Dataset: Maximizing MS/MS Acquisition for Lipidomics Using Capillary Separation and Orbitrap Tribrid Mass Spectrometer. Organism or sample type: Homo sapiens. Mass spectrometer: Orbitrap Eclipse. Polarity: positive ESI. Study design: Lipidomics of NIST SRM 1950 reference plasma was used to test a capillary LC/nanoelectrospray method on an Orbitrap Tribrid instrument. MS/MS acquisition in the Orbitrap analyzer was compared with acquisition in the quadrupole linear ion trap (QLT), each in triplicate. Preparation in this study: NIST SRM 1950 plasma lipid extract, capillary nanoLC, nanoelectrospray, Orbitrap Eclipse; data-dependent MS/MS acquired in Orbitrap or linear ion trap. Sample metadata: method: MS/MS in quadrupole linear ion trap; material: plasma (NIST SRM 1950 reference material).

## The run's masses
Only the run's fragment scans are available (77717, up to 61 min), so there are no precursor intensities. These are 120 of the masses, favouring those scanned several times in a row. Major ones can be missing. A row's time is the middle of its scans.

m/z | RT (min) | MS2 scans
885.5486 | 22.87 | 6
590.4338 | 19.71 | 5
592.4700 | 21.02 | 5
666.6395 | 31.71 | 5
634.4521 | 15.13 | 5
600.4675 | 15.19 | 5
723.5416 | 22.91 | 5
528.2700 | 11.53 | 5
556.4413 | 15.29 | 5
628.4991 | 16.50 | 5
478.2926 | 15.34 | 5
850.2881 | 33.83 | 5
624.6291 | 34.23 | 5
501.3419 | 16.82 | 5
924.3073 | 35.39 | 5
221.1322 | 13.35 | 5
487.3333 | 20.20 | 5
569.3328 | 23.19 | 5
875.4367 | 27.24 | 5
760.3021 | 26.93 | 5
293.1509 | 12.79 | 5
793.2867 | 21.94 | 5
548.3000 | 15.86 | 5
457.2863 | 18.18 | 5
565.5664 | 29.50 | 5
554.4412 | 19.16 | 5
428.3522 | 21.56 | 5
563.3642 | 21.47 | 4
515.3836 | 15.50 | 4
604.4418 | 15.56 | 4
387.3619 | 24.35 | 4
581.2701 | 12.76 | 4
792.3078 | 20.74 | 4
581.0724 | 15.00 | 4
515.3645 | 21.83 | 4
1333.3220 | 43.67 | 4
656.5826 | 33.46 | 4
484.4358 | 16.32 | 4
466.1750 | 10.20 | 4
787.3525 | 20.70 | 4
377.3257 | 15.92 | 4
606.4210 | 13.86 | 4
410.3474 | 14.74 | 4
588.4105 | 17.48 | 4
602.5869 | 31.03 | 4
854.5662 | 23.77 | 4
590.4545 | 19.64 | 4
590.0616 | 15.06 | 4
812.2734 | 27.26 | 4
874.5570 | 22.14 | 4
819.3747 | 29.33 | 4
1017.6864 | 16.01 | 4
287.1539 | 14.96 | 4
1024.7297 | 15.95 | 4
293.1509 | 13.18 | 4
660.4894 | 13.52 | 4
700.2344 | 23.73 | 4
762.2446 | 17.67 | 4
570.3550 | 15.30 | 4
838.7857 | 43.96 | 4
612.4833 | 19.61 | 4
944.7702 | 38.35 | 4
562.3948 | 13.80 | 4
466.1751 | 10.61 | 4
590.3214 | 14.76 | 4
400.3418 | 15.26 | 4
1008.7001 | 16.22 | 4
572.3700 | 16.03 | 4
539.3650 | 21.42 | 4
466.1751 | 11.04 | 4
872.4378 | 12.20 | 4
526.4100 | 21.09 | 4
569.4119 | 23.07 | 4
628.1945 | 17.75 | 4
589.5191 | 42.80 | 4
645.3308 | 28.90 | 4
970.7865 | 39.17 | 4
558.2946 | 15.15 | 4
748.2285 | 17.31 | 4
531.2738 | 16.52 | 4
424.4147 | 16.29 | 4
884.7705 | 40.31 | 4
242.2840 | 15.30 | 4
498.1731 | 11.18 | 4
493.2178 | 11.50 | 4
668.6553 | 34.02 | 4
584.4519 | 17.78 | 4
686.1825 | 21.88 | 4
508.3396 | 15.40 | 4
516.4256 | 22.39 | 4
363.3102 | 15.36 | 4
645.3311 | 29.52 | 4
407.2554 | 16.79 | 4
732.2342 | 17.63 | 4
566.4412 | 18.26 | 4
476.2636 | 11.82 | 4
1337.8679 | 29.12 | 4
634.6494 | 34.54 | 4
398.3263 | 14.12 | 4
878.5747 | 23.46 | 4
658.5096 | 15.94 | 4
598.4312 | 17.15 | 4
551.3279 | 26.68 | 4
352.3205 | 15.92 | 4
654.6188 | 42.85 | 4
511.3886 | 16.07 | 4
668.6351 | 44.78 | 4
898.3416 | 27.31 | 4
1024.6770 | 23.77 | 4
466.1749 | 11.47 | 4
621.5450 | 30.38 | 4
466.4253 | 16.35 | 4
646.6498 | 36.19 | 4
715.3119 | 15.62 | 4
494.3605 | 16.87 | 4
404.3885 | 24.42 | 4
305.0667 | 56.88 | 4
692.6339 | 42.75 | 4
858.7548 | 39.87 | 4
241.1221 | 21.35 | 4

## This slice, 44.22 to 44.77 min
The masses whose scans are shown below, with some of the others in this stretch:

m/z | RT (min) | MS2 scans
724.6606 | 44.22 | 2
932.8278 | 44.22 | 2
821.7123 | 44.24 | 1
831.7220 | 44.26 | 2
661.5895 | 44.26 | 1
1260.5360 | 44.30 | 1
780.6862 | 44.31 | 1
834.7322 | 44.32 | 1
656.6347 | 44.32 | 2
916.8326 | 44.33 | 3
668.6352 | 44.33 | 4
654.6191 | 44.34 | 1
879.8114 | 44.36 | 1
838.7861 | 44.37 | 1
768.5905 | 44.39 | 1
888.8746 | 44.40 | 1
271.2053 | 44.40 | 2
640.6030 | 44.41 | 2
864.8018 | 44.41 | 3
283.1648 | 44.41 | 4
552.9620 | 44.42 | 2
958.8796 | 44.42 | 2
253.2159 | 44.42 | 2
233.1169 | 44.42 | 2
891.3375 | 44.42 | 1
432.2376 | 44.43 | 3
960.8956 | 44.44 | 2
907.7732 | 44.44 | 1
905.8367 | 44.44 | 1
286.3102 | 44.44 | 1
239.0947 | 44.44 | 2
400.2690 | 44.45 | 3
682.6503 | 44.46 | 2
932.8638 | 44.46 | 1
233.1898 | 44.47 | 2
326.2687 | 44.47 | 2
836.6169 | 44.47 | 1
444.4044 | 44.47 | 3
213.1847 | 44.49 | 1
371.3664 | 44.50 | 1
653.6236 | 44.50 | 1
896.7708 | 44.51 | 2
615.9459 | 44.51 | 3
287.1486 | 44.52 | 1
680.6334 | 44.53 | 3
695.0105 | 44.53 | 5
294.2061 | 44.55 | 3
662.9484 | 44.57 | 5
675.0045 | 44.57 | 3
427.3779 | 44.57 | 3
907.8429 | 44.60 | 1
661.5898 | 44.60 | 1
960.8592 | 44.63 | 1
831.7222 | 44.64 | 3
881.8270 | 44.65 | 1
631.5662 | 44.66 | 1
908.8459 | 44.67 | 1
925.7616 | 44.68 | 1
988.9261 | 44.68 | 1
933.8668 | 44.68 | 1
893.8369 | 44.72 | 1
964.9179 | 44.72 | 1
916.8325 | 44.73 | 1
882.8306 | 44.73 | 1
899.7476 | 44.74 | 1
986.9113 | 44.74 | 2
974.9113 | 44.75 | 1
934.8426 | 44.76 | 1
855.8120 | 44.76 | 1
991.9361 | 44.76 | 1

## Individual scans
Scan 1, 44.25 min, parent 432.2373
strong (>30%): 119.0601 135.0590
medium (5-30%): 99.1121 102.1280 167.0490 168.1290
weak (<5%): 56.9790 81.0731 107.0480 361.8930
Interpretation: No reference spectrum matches. No formula scored well.

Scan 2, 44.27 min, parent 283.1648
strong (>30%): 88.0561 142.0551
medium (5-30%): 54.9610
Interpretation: Ion formula probably C14H23N2O4+. A better scan would help confirm this. Some main peaks are unassigned, so the spectrum may be mixed.

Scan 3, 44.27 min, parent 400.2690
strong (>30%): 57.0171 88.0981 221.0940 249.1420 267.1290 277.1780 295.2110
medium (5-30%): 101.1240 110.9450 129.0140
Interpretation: Ion formula probably C21H38NO6+. Some main peaks are unassigned, so the spectrum may be mixed.

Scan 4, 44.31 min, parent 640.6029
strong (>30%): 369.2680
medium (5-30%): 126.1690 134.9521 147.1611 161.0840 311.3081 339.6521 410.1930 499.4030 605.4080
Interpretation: Ion formula probably C43H78NO2+. A better scan would help confirm this. Some main peaks are unassigned, so the spectrum may be mixed.

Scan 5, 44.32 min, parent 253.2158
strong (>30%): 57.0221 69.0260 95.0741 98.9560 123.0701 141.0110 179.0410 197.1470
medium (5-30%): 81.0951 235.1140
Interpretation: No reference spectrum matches. No formula scored well.

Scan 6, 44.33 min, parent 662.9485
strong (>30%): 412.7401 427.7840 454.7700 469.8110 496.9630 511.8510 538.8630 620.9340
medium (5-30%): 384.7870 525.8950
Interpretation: Likely inorganic or metal-containing ion. Confidence 0.65.

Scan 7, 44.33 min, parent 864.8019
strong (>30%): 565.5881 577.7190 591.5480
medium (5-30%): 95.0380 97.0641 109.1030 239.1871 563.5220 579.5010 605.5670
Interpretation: Ion formula probably C54H106NO6+.

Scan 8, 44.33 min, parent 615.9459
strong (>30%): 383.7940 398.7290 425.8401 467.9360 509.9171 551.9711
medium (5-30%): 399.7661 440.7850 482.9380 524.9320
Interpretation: Likely inorganic or metal-containing ion. Confidence 0.65.

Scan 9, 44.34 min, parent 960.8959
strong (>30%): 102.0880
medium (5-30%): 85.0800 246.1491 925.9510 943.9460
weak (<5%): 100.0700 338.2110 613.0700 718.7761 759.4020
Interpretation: Ion formula probably C61H118NO6+.

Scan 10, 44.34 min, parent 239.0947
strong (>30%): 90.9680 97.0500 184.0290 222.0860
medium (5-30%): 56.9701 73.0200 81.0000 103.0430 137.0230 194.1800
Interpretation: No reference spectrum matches. No formula scored well.

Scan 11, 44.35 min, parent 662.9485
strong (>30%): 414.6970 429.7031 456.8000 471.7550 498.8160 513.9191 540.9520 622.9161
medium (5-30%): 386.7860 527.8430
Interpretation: Likely inorganic or metal-containing ion. Confidence 0.65.

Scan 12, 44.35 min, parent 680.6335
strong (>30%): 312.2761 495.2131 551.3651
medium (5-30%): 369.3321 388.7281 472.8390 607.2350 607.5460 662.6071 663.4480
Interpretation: Ion formula probably C46H82NO2+. A better scan would help confirm this.

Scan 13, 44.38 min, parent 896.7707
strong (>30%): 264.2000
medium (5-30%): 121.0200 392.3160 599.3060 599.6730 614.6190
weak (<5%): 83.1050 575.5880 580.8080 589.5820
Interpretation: The ion is C57H102NO6+. Some main peaks are unassigned, so the spectrum may be mixed.

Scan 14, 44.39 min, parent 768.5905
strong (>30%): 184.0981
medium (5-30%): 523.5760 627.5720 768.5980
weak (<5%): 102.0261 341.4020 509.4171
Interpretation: Ion formula probably C44H83NO7P+.

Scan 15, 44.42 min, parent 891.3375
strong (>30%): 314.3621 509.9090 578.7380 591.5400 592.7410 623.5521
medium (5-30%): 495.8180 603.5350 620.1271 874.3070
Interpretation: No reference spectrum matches. No formula scored well. Mass differences fit NH3 to 874.3070.

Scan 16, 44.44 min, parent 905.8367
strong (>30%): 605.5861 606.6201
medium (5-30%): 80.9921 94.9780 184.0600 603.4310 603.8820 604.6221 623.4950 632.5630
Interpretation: Ion formula probably C57H110NO6+. What was isolated is the M+1 isotope of that ion.

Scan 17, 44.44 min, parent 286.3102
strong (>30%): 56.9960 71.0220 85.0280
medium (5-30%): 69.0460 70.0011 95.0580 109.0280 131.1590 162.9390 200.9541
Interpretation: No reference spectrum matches. No formula scored well.

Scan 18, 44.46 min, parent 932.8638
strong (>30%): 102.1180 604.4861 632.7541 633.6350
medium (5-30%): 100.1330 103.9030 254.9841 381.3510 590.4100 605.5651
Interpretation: Ion formula probably C59H114NO6+. Some main peaks are unassigned, so the spectrum may be mixed.

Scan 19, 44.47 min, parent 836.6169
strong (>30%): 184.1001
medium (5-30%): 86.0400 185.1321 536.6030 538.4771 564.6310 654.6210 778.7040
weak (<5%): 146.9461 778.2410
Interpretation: A weak lead: PA 45:6, C48H83O8P, [M+NH4]+. Confidence 0.53.
Peak formulas, by exact mass:
- 185.1321 C14H17+

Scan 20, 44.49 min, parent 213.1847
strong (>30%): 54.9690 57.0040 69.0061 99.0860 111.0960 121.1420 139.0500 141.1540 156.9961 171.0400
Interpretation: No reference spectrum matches. No formula scored well.

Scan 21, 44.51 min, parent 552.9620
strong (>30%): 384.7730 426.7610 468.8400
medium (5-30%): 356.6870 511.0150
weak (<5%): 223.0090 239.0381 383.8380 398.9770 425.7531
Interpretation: Likely inorganic or metal-containing ion. Confidence 0.65.

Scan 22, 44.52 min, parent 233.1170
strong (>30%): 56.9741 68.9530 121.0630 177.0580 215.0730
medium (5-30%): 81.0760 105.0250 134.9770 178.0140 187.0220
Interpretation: Ion formula probably C14H17O3+. The call may need more than this one scan. Some main peaks are unassigned, so the spectrum may be mixed.

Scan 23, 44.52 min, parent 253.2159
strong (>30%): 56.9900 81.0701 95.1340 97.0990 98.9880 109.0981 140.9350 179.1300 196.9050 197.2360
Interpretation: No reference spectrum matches. No formula scored well.

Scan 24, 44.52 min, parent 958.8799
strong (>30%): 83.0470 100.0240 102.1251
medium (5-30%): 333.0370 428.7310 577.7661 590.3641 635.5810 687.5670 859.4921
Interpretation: Ion formula probably C61H116NO6+. Some main peaks are unassigned, so the spectrum may be mixed.

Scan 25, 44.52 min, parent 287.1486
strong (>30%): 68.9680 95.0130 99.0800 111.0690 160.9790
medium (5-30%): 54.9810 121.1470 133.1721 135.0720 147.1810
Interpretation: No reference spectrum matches. No formula scored well.

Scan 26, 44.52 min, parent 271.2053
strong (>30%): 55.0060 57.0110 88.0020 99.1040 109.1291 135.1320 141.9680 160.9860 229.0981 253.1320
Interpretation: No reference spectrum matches. No formula scored well.

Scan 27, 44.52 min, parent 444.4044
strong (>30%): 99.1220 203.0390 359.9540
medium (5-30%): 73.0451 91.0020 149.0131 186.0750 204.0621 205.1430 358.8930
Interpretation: Ion formula probably C26H54NO4+. Some main peaks are unassigned, so the spectrum may be mixed.

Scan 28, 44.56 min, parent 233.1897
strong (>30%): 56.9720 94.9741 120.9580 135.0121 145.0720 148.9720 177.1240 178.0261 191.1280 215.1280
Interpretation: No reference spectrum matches. No formula scored well.

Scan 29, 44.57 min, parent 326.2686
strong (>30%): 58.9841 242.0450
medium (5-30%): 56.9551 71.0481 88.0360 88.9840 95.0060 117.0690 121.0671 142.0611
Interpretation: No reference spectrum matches. No formula scored well.

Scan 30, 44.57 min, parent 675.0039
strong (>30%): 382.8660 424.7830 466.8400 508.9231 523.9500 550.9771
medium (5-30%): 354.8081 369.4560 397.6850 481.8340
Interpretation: Likely inorganic or metal-containing ion. Confidence 0.65.

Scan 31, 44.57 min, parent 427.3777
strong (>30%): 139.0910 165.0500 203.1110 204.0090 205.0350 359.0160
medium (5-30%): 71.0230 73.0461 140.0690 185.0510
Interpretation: The ion is C26H51O4+. A better scan would help confirm this. Some main peaks are unassigned, so the spectrum may be mixed.

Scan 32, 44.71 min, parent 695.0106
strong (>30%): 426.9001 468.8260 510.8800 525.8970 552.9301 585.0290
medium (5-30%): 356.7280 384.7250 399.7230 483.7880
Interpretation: Likely inorganic or metal-containing ion. Confidence 0.65.

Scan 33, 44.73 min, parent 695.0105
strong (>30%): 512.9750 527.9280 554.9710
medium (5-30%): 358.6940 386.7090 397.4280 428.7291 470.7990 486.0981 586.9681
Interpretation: Likely inorganic or metal-containing ion. Confidence 0.65.

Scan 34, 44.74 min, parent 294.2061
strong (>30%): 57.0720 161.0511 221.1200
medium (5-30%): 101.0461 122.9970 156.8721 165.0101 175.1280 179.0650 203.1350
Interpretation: Ion formula probably C17H28NO3+. Some main peaks are unassigned, so the spectrum may be mixed.

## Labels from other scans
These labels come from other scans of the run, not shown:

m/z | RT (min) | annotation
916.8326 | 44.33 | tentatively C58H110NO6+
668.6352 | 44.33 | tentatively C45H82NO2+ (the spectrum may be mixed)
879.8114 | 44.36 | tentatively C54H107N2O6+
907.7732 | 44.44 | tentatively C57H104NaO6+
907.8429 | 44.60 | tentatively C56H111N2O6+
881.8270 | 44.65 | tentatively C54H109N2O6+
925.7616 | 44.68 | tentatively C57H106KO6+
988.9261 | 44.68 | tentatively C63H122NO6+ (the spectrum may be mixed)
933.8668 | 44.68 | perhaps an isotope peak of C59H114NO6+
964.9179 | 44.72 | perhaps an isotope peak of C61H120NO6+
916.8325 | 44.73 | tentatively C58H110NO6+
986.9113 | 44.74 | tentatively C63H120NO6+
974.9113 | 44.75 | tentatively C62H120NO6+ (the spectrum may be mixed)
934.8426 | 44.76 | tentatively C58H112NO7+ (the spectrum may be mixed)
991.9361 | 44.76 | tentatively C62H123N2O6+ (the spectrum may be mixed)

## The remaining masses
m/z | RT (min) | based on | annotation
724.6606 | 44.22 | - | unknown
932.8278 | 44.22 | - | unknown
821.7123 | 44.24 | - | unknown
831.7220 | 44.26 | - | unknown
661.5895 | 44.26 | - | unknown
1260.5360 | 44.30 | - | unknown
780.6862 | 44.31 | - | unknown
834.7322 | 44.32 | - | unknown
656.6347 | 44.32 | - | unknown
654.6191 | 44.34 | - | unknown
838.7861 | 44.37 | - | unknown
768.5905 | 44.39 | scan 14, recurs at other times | tentatively C44H83NO7P+ (perhaps background, or a peak's tail)
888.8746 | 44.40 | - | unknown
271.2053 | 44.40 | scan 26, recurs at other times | unknown (perhaps background, or a peak's tail)
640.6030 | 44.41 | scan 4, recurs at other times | tentatively C43H78NO2+ (the spectrum may be mixed) (perhaps background, or a peak's tail)
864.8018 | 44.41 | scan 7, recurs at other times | tentatively C54H106NO6+ (perhaps background, or a peak's tail)
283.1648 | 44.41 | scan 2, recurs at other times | tentatively C14H23N2O4+ (the spectrum may be mixed) (perhaps background, or a peak's tail)
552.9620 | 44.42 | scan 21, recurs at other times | probably an inorganic or metal-containing ion (perhaps background, or a peak's tail)
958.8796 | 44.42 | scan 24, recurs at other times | tentatively C61H116NO6+ (the spectrum may be mixed) (perhaps background, or a peak's tail)
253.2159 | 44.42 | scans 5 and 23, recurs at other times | unknown (perhaps background, or a peak's tail)
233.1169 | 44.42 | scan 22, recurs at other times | tentatively C14H17O3+ (the spectrum may be mixed) (perhaps background, or a peak's tail)
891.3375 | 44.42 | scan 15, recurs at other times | unknown (perhaps background, or a peak's tail)
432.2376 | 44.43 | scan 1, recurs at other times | unknown (perhaps background, or a peak's tail)
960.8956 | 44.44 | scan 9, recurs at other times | tentatively C61H118NO6+ (perhaps background, or a peak's tail)
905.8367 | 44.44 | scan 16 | perhaps an isotope peak of C57H110NO6+
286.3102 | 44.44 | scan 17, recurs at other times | unknown (perhaps background, or a peak's tail)
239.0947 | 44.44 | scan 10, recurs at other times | unknown (perhaps background, or a peak's tail)
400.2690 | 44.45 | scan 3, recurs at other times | tentatively C21H38NO6+ (the spectrum may be mixed) (perhaps background, or a peak's tail)
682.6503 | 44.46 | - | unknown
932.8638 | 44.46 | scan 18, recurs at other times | tentatively C59H114NO6+ (the spectrum may be mixed) (perhaps background, or a peak's tail)
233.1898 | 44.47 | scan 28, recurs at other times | unknown (perhaps background, or a peak's tail)
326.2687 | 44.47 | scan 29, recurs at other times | unknown (perhaps background, or a peak's tail)
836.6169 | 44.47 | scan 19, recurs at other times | tentatively PA 45:6, C48H83O8P [M+NH4]+ (perhaps background, or a peak's tail)
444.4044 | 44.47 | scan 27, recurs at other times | tentatively C26H54NO4+ (the spectrum may be mixed) (perhaps background, or a peak's tail)
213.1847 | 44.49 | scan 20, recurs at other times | unknown (perhaps background, or a peak's tail)
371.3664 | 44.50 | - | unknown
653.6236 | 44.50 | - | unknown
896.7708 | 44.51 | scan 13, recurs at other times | probably C57H102NO6+ (the spectrum may be mixed) (perhaps background, or a peak's tail)
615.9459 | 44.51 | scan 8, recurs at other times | probably an inorganic or metal-containing ion (perhaps background, or a peak's tail)
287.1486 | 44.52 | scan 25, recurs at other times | unknown (perhaps background, or a peak's tail)
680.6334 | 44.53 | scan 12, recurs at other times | tentatively C46H82NO2+ (perhaps background, or a peak's tail)
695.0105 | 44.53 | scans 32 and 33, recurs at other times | probably an inorganic or metal-containing ion (perhaps background, or a peak's tail)
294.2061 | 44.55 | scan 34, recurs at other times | tentatively C17H28NO3+ (the spectrum may be mixed) (perhaps background, or a peak's tail)
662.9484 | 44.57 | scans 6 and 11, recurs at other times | probably an inorganic or metal-containing ion (perhaps background, or a peak's tail)
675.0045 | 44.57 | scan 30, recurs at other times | probably an inorganic or metal-containing ion (perhaps background, or a peak's tail)
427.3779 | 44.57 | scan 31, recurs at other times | probably C26H51O4+ (the spectrum may be mixed) (perhaps background, or a peak's tail)
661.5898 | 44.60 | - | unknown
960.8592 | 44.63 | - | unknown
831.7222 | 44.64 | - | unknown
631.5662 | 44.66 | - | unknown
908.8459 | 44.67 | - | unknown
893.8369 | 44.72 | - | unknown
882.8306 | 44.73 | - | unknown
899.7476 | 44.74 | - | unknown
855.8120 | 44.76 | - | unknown